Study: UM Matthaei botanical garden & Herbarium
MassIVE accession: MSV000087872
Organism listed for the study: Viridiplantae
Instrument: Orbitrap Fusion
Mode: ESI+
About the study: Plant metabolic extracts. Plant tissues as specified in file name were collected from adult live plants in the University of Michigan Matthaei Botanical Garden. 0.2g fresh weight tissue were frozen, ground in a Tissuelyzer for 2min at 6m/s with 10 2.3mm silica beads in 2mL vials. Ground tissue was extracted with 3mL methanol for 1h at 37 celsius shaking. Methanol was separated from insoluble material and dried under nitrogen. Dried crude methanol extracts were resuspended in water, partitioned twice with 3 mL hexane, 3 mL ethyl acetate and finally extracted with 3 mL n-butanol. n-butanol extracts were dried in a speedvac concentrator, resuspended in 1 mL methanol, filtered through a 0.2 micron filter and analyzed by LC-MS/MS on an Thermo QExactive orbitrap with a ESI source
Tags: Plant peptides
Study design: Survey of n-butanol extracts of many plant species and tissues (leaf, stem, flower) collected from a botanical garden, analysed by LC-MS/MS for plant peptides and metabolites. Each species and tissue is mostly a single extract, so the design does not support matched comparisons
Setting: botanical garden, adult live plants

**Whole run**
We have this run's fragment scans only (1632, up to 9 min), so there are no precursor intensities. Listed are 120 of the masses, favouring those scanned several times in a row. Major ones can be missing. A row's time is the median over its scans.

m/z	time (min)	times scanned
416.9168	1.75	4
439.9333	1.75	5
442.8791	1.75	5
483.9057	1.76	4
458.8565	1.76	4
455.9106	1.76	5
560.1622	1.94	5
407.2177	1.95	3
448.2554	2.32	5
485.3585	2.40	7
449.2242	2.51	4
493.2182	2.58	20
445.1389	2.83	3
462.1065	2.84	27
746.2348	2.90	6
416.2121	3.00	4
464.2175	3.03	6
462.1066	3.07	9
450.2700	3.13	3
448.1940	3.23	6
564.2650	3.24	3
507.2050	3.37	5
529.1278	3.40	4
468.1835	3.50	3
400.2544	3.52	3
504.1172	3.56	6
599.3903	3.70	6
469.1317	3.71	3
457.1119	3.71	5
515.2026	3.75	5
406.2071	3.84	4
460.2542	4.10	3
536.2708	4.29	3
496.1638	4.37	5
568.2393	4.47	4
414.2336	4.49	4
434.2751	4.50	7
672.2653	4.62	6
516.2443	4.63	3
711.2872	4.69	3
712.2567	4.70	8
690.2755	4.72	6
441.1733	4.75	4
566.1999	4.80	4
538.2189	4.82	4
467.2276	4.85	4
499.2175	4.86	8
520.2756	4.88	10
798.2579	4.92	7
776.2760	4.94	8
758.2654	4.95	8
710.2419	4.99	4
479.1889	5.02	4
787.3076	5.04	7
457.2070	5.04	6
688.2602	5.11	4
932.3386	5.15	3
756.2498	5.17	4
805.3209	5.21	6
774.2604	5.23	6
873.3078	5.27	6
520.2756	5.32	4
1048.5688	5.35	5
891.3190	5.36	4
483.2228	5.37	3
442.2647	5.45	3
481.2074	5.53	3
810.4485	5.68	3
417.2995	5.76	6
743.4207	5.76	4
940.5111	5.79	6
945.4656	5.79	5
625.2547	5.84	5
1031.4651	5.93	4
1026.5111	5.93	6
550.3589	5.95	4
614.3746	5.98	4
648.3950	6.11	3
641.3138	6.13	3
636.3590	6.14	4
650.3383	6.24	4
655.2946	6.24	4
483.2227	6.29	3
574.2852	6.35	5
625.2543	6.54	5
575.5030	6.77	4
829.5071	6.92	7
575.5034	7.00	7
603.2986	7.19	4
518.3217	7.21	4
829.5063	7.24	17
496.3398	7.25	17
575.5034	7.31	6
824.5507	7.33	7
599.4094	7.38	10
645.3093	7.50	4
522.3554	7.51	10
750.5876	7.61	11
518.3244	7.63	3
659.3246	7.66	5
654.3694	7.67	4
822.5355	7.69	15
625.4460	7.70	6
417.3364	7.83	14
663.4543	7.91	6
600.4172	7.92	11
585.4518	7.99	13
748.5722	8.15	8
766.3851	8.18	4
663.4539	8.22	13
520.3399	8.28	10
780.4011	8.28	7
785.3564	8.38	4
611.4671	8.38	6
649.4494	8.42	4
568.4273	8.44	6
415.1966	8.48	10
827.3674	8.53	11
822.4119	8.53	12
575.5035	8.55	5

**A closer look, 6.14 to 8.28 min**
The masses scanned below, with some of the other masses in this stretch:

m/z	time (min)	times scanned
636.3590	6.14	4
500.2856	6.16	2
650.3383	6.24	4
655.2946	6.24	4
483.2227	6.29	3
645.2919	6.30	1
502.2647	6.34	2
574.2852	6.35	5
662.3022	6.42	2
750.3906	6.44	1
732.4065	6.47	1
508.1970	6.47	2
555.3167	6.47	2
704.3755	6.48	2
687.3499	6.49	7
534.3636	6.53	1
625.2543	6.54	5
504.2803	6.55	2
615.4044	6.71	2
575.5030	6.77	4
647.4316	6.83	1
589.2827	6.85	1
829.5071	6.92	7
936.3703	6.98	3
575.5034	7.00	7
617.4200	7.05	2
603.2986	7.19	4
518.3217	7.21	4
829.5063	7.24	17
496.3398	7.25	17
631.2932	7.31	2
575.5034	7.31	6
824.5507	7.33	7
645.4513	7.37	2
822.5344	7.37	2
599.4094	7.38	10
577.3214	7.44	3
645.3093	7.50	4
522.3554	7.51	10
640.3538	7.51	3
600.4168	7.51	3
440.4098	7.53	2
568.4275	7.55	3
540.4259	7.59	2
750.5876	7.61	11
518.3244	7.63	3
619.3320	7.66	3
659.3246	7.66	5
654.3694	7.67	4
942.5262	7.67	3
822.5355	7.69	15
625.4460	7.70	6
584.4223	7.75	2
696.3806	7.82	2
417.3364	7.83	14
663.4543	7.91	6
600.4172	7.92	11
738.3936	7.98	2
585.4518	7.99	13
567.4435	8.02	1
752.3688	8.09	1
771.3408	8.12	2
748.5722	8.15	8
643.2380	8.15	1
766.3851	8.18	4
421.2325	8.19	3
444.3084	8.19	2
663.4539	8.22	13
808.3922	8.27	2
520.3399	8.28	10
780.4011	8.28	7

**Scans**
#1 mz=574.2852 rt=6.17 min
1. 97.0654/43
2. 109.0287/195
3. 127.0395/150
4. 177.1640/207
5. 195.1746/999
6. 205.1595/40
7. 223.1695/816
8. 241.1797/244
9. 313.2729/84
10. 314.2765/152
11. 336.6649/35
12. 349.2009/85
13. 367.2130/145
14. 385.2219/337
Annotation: Tentative composition C27H44NO12+. (p = 0.81).
Annotated peaks:
97.0654 = C6H9O+
109.0287 = C6H5O2+
127.0395 = C6H7O3+
177.1640 = C13H21+
195.1746 = C13H23O+
223.1695 = C14H23O2+
241.1797 = C14H25O3+
349.2009 = C20H29O5+
367.2130 = C20H31O6+
385.2219 = C20H33O7+ (C7H11NO5 lost)

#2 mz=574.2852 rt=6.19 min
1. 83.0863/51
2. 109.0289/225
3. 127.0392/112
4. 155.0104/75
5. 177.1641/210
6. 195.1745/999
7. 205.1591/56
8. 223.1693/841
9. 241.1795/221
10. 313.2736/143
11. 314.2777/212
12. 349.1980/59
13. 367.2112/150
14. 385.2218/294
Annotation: Tentative composition C27H44NO12+. (p = 0.81).
Annotated peaks:
83.0863 = C6H11+
109.0289 = C6H5O2+
127.0392 = C6H7O3+
177.1641 = C13H21+
195.1745 = C13H23O+
205.1591 = C14H21O+
223.1693 = C14H23O2+
241.1795 = C14H25O3+
313.2736 = C19H37O3+
367.2112 = C20H31O6+
385.2218 = C20H33O7+ (C7H11NO5 lost)

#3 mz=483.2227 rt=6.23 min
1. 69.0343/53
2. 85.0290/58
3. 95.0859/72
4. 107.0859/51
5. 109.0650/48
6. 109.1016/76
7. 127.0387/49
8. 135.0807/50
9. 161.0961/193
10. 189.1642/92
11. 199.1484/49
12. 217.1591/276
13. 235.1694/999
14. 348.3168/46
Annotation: Ion C24H35O10+, likely [M+H]+ of C24H34O10; structure open. (p = 0.91).
Annotated peaks:
69.0343 = C4H5O+
85.0290 = C4H5O2+
95.0859 = C7H11+
107.0859 = C8H11+
109.0650 = C7H9O+
109.1016 = C8H13+
127.0387 = C6H7O3+
135.0807 = C9H11O+
161.0961 = C11H13O+
189.1642 = C14H21+
199.1484 = C15H19+
217.1591 = C15H21O+
235.1694 = C15H23O2+

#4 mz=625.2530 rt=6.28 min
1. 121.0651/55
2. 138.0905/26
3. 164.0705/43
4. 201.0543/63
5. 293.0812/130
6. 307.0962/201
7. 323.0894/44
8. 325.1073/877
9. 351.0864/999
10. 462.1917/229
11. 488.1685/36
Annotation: Grossamide or its isomer, COc1cc(C2Oc3c(OC)cc(C=CC(=O)NCCc4ccc(O)cc4)cc3C2C(=O)NCCc2ccc(O)cc2)ccc1O or a close isomer (C36H36N2O8, [M+H]+). (p = 0.92).
Chance of each structure for C36H36N2O8 [M+H]+:
0.50 Grossamide or its isomer, COc1cc(C2Oc3c(OC)cc(C=CC(=O)NCCc4ccc(O)cc4)cc3C2C(=O)NCCc2ccc(O)cc2)ccc1O
0.03 COc1cc(C=C(Oc2ccc(C=CC(=O)NCCc3ccc(O)cc3)cc2OC)C(=O)NCCc2ccc(O)cc2)ccc1O
0.47 other
Annotated peaks:
121.0651 = C8H9O+
164.0705 = C9H10NO2+
201.0543 = C12H9O3+
293.0812 = C18H13O4+
307.0962 = C19H15O4+
325.1073 = C19H17O5+
351.0864 = C20H15O6+
462.1917 = C27H28NO6+ (C9H9NO2 lost)

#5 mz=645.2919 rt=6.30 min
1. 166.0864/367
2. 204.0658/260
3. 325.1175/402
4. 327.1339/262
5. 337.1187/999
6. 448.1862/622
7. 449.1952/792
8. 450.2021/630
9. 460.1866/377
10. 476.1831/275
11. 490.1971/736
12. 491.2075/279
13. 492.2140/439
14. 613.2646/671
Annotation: Ion C35H41N4O8+, likely [M+H]+ of C35H40N4O8; structure open. (p = 0.97).
Chance of each structure for C35H40N4O8 [M+H]+:
0.46 C=CC1=C(C)C(Cc2[nH]c(C3c4[nH]c(Cc5[nH]c(C=O)c(C)c5CCO)c(C)c4C(=O)C3C(=O)OC)c(CCC(=O)O)c2C)NC1=O
0.54 other
Annotated peaks:
166.0864 = C9H12NO2+
204.0658 = C11H10NO3+
327.1339 = C18H19N2O4+
337.1187 = C19H17N2O4+
448.1862 = C25H26N3O5+ (C10H15NO3 lost)
450.2021 = C25H28N3O5+ (C10H13NO3 lost)
460.1866 = C26H26N3O5+ (C9H15NO3 lost)
476.1831 = C26H26N3O6+ (C9H15NO2 lost)
490.1971 = C27H28N3O6+ (C8H13NO2 lost)
491.2075 = C29H31O7+ (C6H10N4O lost)
492.2140 = C27H30N3O6+ (C8H11NO2 lost)

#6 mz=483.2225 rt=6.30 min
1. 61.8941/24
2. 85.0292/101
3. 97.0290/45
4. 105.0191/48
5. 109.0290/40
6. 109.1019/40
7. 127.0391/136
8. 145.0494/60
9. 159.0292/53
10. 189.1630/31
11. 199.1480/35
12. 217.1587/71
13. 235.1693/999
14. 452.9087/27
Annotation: Ion formula C24H35O10+; adduct and structure open. (p = 0.99). Likely class: Prenol lipids.
Annotated peaks:
85.0292 = C4H5O2+
97.0290 = C5H5O2+
105.0191 = C3H5O4+
109.0290 = C6H5O2+
109.1019 = C8H13+
127.0391 = C6H7O3+
145.0494 = C6H9O4+
159.0292 = C6H7O5+
217.1587 = C15H21O+
235.1693 = C15H23O2+

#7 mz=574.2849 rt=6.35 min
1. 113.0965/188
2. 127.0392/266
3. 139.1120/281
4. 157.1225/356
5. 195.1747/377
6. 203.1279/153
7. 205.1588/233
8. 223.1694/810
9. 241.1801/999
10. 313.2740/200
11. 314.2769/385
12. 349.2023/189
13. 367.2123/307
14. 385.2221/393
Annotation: Tentative composition C27H44NO12+. (p = 0.81).
Annotated peaks:
113.0965 = C7H13O+
127.0392 = C6H7O3+
139.1120 = C9H15O+
157.1225 = C9H17O2+
195.1747 = C13H23O+
203.1279 = C10H19O4+
205.1588 = C14H21O+
223.1694 = C14H23O2+
241.1801 = C14H25O3+
313.2740 = C19H37O3+
349.2023 = C20H29O5+
367.2123 = C20H31O6+
385.2221 = C20H33O7+ (C7H11NO5 lost)

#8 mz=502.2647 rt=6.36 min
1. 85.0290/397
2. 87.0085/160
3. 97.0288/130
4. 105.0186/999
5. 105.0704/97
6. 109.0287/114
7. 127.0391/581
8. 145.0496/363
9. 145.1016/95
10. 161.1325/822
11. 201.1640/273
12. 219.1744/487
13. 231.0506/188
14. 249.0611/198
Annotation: Ion C24H40NO10+, likely [M+NH4]+ of C24H36O10; structure open. A better scan would help confirm this. (p = 0.92).
Annotated peaks:
85.0290 = C4H5O2+
87.0085 = C3H3O3+
97.0288 = C5H5O2+
105.0186 = C3H5O4+
105.0704 = C8H9+
109.0287 = C6H5O2+
127.0391 = C6H7O3+
145.0496 = C6H9O4+
145.1016 = C11H13+
161.1325 = C12H17+
201.1640 = C15H21+
219.1744 = C15H23O+
231.0506 = C9H11O7+
249.0611 = C9H13O8+

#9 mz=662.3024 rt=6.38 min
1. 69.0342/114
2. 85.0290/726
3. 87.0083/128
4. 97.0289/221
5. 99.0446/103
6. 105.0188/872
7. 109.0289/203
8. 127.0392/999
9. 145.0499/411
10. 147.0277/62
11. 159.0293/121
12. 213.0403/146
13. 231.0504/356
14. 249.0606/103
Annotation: Ion C30H48NO15+, likely [M+NH4]+ of C30H44O15; structure open. (p = 0.97).
Annotated peaks:
69.0342 = C4H5O+
85.0290 = C4H5O2+
87.0083 = C3H3O3+
97.0289 = C5H5O2+
99.0446 = C5H7O2+
105.0188 = C3H5O4+
109.0289 = C6H5O2+
127.0392 = C6H7O3+
145.0499 = C6H9O4+
159.0293 = C6H7O5+
213.0403 = C9H9O6+
231.0504 = C9H11O7+
249.0606 = C9H13O8+

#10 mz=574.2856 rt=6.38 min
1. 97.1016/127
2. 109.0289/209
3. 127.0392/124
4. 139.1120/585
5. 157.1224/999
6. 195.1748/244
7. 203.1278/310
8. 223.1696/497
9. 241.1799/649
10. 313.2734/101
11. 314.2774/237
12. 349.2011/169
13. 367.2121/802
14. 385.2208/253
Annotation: Tentative composition C27H44NO12+. (p = 0.81).
Annotated peaks:
97.1016 = C7H13+
109.0289 = C6H5O2+
127.0392 = C6H7O3+
139.1120 = C9H15O+
157.1224 = C9H17O2+
195.1748 = C13H23O+
203.1278 = C10H19O4+
223.1696 = C14H23O2+
241.1799 = C14H25O3+
313.2734 = C19H37O3+
349.2011 = C20H29O5+
367.2121 = C20H31O6+

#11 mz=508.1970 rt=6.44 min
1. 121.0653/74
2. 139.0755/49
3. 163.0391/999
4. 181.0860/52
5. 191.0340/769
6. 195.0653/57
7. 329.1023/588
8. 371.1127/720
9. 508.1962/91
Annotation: Tentative composition C28H30NO8+. (p = 0.61).
Annotated peaks:
121.0653 = C8H9O+
139.0755 = C8H11O2+
163.0391 = C9H7O3+
181.0860 = C10H13O3+
191.0340 = C10H7O4+
195.0653 = C10H11O4+
329.1023 = C18H17O6+ (C10H13NO2 lost)
371.1127 = C20H19O7+ (C8H11NO lost)
508.1962 = C28H30NO8+ precursor

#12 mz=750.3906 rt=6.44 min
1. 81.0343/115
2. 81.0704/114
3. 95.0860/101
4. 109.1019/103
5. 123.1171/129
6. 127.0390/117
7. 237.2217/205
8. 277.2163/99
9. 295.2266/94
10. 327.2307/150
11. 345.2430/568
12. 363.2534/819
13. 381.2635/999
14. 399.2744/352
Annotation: Tentative composition C35H60NO16+. (p = 0.68).
Annotated peaks:
81.0343 = C5H5O+
81.0704 = C6H9+
95.0860 = C7H11+
109.1019 = C8H13+
123.1171 = C9H15+
127.0390 = C6H7O3+
237.2217 = C16H29O+
277.2163 = C18H29O2+
295.2266 = C18H31O3+
345.2430 = C22H33O3+
363.2534 = C22H35O4+
381.2635 = C22H37O5+
399.2744 = C22H39O6+

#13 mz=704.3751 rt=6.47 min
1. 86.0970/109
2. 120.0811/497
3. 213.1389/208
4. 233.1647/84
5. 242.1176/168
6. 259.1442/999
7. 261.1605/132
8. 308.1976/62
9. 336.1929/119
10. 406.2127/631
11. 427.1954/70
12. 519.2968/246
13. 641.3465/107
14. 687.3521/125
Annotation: Tentative formulas, best first: C36H54N3O11+ 0.62; C37H58N3O6S2+ 0.08. Under C36H54N3O11+: fragment formulas: 687.3521 C36H51N2O11+, 519.2968 C29H43O8+, 406.2127 C24H28N3O3+, 336.1929 C17H26N3O4+, 308.1976 C16H26N3O3+, 261.1605 C15H21N2O2+, 259.1442 C15H19N2O2+, 242.1176 C15H16NO2+, 233.1647 C14H21N2O+, 213.1389 C14H17N2+, 120.0811 C8H10N+, 86.0970 C5H12N+. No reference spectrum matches.

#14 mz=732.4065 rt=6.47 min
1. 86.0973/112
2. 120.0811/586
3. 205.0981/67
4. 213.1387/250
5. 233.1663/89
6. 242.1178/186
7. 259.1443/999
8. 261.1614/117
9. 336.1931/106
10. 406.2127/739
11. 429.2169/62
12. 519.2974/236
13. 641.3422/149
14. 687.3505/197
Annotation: Precursor loses C2H7N to 687.3505. Small ions: 120.0811 C8H10N+. Formula: undetermined. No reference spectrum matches.

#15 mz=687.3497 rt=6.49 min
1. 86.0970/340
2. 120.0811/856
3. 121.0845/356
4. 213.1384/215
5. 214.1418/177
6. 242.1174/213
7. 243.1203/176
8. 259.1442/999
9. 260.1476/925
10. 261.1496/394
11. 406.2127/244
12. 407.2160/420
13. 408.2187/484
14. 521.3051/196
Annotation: Small ions: 120.0811 C8H10N+, 86.0970 C5H12N+. Formula: undetermined. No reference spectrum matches.

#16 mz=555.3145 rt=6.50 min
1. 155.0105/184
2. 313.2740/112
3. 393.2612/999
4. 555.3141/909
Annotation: Precursor loses C6H10O5 to 393.2612. Tentative formulas, best first: C27H48NaO10+ 0.67. Top candidate: [M+Na]+ of C27H48O10. Under C27H48NaO10+: fragment formulas: 393.2612 C21H38NaO5+, 313.2740 C19H37O3+. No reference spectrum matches.

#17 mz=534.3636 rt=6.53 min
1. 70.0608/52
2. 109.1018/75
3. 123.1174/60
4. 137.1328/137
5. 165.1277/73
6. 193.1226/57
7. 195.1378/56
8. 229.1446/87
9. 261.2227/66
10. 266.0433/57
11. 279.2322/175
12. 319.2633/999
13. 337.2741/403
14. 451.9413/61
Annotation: Tentative composition C27H52NO9+. Some main peaks are unassigned, so the spectrum may be mixed.

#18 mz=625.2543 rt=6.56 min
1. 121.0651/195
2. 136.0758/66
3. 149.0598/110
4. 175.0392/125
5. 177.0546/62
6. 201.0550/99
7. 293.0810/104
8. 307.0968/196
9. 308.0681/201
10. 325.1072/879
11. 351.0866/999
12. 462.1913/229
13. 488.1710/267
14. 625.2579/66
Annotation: [M+H]+ of C36H36N2O8; probably Grossamide or its isomer, COc1cc(C2Oc3c(OC)cc(C=CC(=O)NCCc4ccc(O)cc4)cc3C2C(=O)NCCc2ccc(O)cc2)ccc1O or a near isomer. (p = 0.86).
Chance of each structure for C36H36N2O8 [M+H]+:
0.37 Grossamide or its isomer, COc1cc(C2Oc3c(OC)cc(C=CC(=O)NCCc4ccc(O)cc4)cc3C2C(=O)NCCc2ccc(O)cc2)ccc1O
0.05 COc1cc(C=C(C(=O)NCCc2ccc(O)cc2)C(=Cc2ccc(O)c(OC)c2)C(=O)NCCc2ccc(O)cc2)ccc1O
0.03 COc1cc(O)cc(C2Oc3c(OC)cc(C=CC(=O)NCCc4ccc(O)cc4)cc3C2C(=O)NCCc2ccc(O)cc2)c1
0.55 other
Annotated peaks:
121.0651 = C8H9O+
136.0758 = C8H10NO+
149.0598 = C9H9O2+
175.0392 = C10H7O3+
177.0546 = C10H9O3+
201.0550 = C12H9O3+
293.0810 = C18H13O4+
307.0968 = C19H15O4+
308.0681 = C18H12O5+•
325.1072 = C19H17O5+
351.0866 = C20H15O6+
462.1913 = C27H28NO6+ (C9H9NO2 lost)
488.1710 = C28H26NO7+ (C8H11NO lost)
625.2579 = C36H37N2O8+ precursor

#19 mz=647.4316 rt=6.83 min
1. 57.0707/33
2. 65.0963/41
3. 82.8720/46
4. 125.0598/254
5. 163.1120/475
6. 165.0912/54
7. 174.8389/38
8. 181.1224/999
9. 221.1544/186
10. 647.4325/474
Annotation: Small ions: 165.0912 C10H13O2+, 163.1120 C11H15O+, 125.0598 C7H9O2+. Tentative formulas, best first: C41H59O6+ 0.49. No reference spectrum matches.

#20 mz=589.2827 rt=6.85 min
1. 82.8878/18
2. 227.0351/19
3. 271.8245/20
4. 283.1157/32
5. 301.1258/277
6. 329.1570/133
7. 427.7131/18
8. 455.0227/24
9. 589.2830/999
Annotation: Tentative composition C26H46NaO13+. (p = 0.89).
Annotated peaks:
227.0351 = C13H7O4+
283.1157 = C12H20NaO6+
301.1258 = C12H22NaO7+
329.1570 = C14H26NaO7+
589.2830 = C26H46NaO13+ precursor

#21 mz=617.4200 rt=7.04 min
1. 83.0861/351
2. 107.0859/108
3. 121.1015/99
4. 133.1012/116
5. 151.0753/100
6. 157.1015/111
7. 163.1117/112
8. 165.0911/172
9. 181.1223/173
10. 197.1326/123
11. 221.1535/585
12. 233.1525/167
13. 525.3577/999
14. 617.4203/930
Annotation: Ion C40H57O5+, likely [M+H]+ of C40H56O5; structure open. (p = 0.81).
Annotated peaks:
83.0861 = C6H11+
107.0859 = C8H11+
121.1015 = C9H13+
133.1012 = C10H13+
151.0753 = C9H11O2+
157.1015 = C12H13+
163.1117 = C11H15O+
165.0911 = C10H13O2+
181.1223 = C11H17O2+
197.1326 = C15H17+
221.1535 = C14H21O2+
525.3577 = C33H49O5+ (C7H8 lost)
617.4203 = C40H57O5+ precursor

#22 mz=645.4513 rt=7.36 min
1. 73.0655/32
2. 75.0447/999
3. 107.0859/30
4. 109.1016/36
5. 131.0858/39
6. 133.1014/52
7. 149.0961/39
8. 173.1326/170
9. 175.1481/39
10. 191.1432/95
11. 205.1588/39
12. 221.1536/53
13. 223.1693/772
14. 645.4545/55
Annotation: Small ions: 173.1326 C13H17+, 133.1014 C10H13+. Formula: undetermined. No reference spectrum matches.

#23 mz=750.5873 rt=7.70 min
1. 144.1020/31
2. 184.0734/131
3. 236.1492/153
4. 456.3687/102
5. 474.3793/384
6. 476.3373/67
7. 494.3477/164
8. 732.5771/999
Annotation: Tentative composition C44H80NO8+.
Annotated peaks:
236.1492 = C10H22NO5+
456.3687 = C26H50NO5+
474.3793 = C26H52NO6+
476.3373 = C28H46NO5+
494.3477 = C28H48NO6+
732.5771 = C44H78NO7+ (H2O lost)

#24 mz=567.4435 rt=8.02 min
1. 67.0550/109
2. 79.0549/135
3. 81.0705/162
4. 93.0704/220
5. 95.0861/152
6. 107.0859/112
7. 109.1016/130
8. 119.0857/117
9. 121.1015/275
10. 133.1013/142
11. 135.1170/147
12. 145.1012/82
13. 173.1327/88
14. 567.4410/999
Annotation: Tentative composition C37H59O4+.
Annotated peaks:
67.0550 = C5H7+
79.0549 = C6H7+
81.0705 = C6H9+
93.0704 = C7H9+
95.0861 = C7H11+
107.0859 = C8H11+
109.1016 = C8H13+
119.0857 = C9H11+
121.1015 = C9H13+
133.1013 = C10H13+
135.1170 = C10H15+
145.1012 = C11H13+
173.1327 = C13H17+
567.4410 = C37H59O4+ precursor

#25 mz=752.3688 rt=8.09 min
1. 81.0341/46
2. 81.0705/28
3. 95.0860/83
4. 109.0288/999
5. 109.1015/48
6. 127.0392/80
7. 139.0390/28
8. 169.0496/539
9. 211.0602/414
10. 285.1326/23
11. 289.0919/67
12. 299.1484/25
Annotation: Small ions: 169.0496 C8H9O4+, 127.0392 C6H7O3+, 109.0288 C6H5O2+, 95.0860 C7H11+. Formula: undetermined. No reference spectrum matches.

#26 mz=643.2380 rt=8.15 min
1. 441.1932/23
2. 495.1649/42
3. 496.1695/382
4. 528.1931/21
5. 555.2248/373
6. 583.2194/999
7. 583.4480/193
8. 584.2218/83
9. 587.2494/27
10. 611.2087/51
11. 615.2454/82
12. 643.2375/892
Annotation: Ion C34H35N4O9+, likely [M+H]+ of C34H34N4O9; structure open. A better scan would help confirm this. (p = 0.75).
Annotated peaks:
495.1649 = C27H27O9+ (C7H8N4 lost)
555.2248 = C31H31N4O6+ (C3H4O3 lost)
583.2194 = C32H31N4O7+ (C2H4O2 lost)
615.2454 = C33H35N4O8+ (CO lost)
643.2375 = C34H35N4O9+ precursor

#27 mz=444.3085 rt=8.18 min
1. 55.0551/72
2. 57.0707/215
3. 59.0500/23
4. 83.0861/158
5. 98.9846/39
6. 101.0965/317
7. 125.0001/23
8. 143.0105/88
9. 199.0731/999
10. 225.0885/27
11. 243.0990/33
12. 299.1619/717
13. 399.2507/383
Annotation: Ion C20H47NO7P+, likely [M+NH4]+ of C20H43O7P; structure open. (p = 0.88).
Annotated peaks:
55.0551 = C4H7+
57.0707 = C4H9+
83.0861 = C6H11+
101.0965 = C6H13O+
143.0105 = C2H8O5P+
199.0731 = C6H16O5P+
299.1619 = C12H28O6P+ (C8H19NO lost)
399.2507 = C18H40O7P+ (C2H7N lost)

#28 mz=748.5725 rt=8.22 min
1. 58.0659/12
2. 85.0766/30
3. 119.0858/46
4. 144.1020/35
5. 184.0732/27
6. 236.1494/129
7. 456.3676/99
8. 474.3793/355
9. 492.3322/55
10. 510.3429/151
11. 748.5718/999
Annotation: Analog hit: DGTS 32:4 | [M+H]+ | delta +44.0262 | +C2H4O. That gives C44H77NO8 ([M+H]+). Treat the relationship as a lead only.
Annotated peaks:
144.1020 = C7H14NO2+
236.1494 = C10H22NO5+
456.3676 = C26H50NO5+
474.3793 = C26H52NO6+
492.3322 = C28H46NO6+
510.3429 = C28H48NO7+
748.5718 = C44H78NO8+ precursor

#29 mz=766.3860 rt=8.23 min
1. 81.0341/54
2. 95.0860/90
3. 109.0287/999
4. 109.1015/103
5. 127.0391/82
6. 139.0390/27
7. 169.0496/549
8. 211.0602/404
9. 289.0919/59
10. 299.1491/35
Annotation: Ion C35H60NO17+, likely [M+NH4]+ of C35H56O17; structure open. (p = 0.98).
Annotated peaks:
81.0341 = C5H5O+
95.0860 = C7H11+
109.0287 = C6H5O2+
109.1015 = C8H13+
127.0391 = C6H7O3+
169.0496 = C8H9O4+
211.0602 = C10H11O5+
289.0919 = C12H17O8+

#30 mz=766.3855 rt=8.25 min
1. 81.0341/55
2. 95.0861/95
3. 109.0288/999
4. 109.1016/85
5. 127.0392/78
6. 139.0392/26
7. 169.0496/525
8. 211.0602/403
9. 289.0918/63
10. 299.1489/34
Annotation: Ion C35H60NO17+, likely [M+NH4]+ of C35H56O17; structure open. (p = 0.98).
Annotated peaks:
81.0341 = C5H5O+
95.0861 = C7H11+
109.0288 = C6H5O2+
109.1016 = C8H13+
127.0392 = C6H7O3+
169.0496 = C8H9O4+
211.0602 = C10H11O5+
289.0918 = C12H17O8+

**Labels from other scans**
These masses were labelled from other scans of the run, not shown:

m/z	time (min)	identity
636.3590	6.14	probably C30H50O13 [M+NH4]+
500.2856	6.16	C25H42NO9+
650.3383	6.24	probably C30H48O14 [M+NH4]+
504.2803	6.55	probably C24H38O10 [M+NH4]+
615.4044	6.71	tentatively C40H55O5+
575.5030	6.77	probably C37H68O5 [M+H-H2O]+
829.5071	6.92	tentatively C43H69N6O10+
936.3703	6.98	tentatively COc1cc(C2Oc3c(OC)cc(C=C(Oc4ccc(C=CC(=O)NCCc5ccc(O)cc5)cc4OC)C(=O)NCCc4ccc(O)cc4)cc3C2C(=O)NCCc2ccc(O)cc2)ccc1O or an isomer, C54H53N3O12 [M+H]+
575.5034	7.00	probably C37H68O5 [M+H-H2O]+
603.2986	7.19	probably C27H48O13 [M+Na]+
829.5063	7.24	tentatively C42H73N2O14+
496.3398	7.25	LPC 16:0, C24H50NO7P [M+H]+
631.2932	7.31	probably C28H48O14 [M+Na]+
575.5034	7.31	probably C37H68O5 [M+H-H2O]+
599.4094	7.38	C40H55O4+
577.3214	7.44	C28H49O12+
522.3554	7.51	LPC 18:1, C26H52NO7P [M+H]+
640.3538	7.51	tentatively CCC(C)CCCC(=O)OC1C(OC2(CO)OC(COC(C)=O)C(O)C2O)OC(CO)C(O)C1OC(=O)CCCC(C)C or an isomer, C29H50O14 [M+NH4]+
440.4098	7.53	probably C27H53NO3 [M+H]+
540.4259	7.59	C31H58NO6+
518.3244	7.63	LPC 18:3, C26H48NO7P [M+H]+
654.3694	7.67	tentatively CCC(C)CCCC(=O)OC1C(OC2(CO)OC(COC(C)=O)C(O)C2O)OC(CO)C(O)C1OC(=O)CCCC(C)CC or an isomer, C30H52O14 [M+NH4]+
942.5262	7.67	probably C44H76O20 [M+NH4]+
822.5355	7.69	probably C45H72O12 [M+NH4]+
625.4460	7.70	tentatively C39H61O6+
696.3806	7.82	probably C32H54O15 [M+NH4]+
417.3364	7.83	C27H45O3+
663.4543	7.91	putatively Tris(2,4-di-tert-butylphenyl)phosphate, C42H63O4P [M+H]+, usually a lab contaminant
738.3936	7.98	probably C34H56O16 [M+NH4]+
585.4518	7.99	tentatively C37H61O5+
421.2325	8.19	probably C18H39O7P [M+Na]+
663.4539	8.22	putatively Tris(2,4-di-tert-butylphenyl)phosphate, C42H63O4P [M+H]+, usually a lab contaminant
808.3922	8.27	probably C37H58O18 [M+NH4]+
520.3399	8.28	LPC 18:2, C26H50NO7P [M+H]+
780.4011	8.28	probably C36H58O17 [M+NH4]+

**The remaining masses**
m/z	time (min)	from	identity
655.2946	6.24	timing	probably [M+Na]+ of the molecule that gives 650.3383 (C30H48O14)
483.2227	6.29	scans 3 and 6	probably C24H34O10 [M+H]+
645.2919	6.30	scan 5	probably C35H40N4O8 [M+H]+
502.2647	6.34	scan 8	probably C24H36O10 [M+NH4]+
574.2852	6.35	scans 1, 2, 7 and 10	tentatively C27H44NO12+
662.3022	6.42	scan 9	probably C30H44O15 [M+NH4]+
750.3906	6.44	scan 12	tentatively C35H60NO16+
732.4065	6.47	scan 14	unknown
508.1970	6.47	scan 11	tentatively C28H30NO8+
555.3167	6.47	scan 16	unknown
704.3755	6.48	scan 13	unknown
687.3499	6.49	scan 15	unknown
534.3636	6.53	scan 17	tentatively C27H52NO9+ (the spectrum may be mixed)
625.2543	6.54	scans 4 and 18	Grossamide or its isomer, C36H36N2O8 [M+H]+
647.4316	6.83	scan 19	unknown
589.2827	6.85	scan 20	tentatively C26H46NaO13+
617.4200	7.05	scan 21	probably C40H56O5 [M+H]+
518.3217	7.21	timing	probably [M+Na]+ of the molecule that gives 496.3398 (LPC 16:0)
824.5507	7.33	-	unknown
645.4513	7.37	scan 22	unknown
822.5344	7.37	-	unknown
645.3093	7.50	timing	probably [M+Na]+ of the molecule that gives 640.3538 (C29H50O14)
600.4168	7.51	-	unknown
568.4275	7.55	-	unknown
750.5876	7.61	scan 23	tentatively C44H80NO8+
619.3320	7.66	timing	probably [M+H-H2O]+ of the molecule that gives 654.3694 (C30H52O14)
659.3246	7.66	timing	probably [M+Na]+ of the molecule that gives 654.3694 (C30H52O14)
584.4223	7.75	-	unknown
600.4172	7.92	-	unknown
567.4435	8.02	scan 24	tentatively C37H59O4+
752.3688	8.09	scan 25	unknown
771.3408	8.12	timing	probably [M+Na]+ of the molecule that gives 766.3851 (C35H56O17)
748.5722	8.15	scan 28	probably C44H77NO8 [M+H]+
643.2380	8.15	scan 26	probably C34H34N4O9 [M+H]+
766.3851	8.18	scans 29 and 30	probably C35H56O17 [M+NH4]+
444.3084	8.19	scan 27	probably C20H43O7P [M+NH4]+

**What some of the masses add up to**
- At 6.24 min, 2 masses probably come from one molecule, C30H48O14: 650.3383 [M+NH4]+ and 655.2946 [M+Na]+.
- At 7.25 min, 2 masses probably come from one molecule, LPC 16:0 (C24H50NO7P): 496.3398 [M+H]+ and 518.3217 [M+Na]+.
- At 7.51 min, 2 masses probably come from one molecule, tentatively CCC(C)CCCC(=O)OC1C(OC2(CO)OC(COC(C)=O)C(O)C2O)OC(CO)C(O)C1OC(=O)CCCC(C)C or an isomer (C29H50O14): 640.3538 [M+NH4]+ and 645.3093 [M+Na]+.
- At 7.67 min, 3 masses probably come from one molecule, tentatively CCC(C)CCCC(=O)OC1C(OC2(CO)OC(COC(C)=O)C(O)C2O)OC(CO)C(O)C1OC(=O)CCCC(C)CC or an isomer (C30H52O14): 654.3694 [M+NH4]+, 659.3246 [M+Na]+ and 619.3320 [M+H-H2O]+.
- At 8.18 min, 2 masses probably come from one molecule, C35H56O17: 766.3851 [M+NH4]+ and 771.3408 [M+Na]+.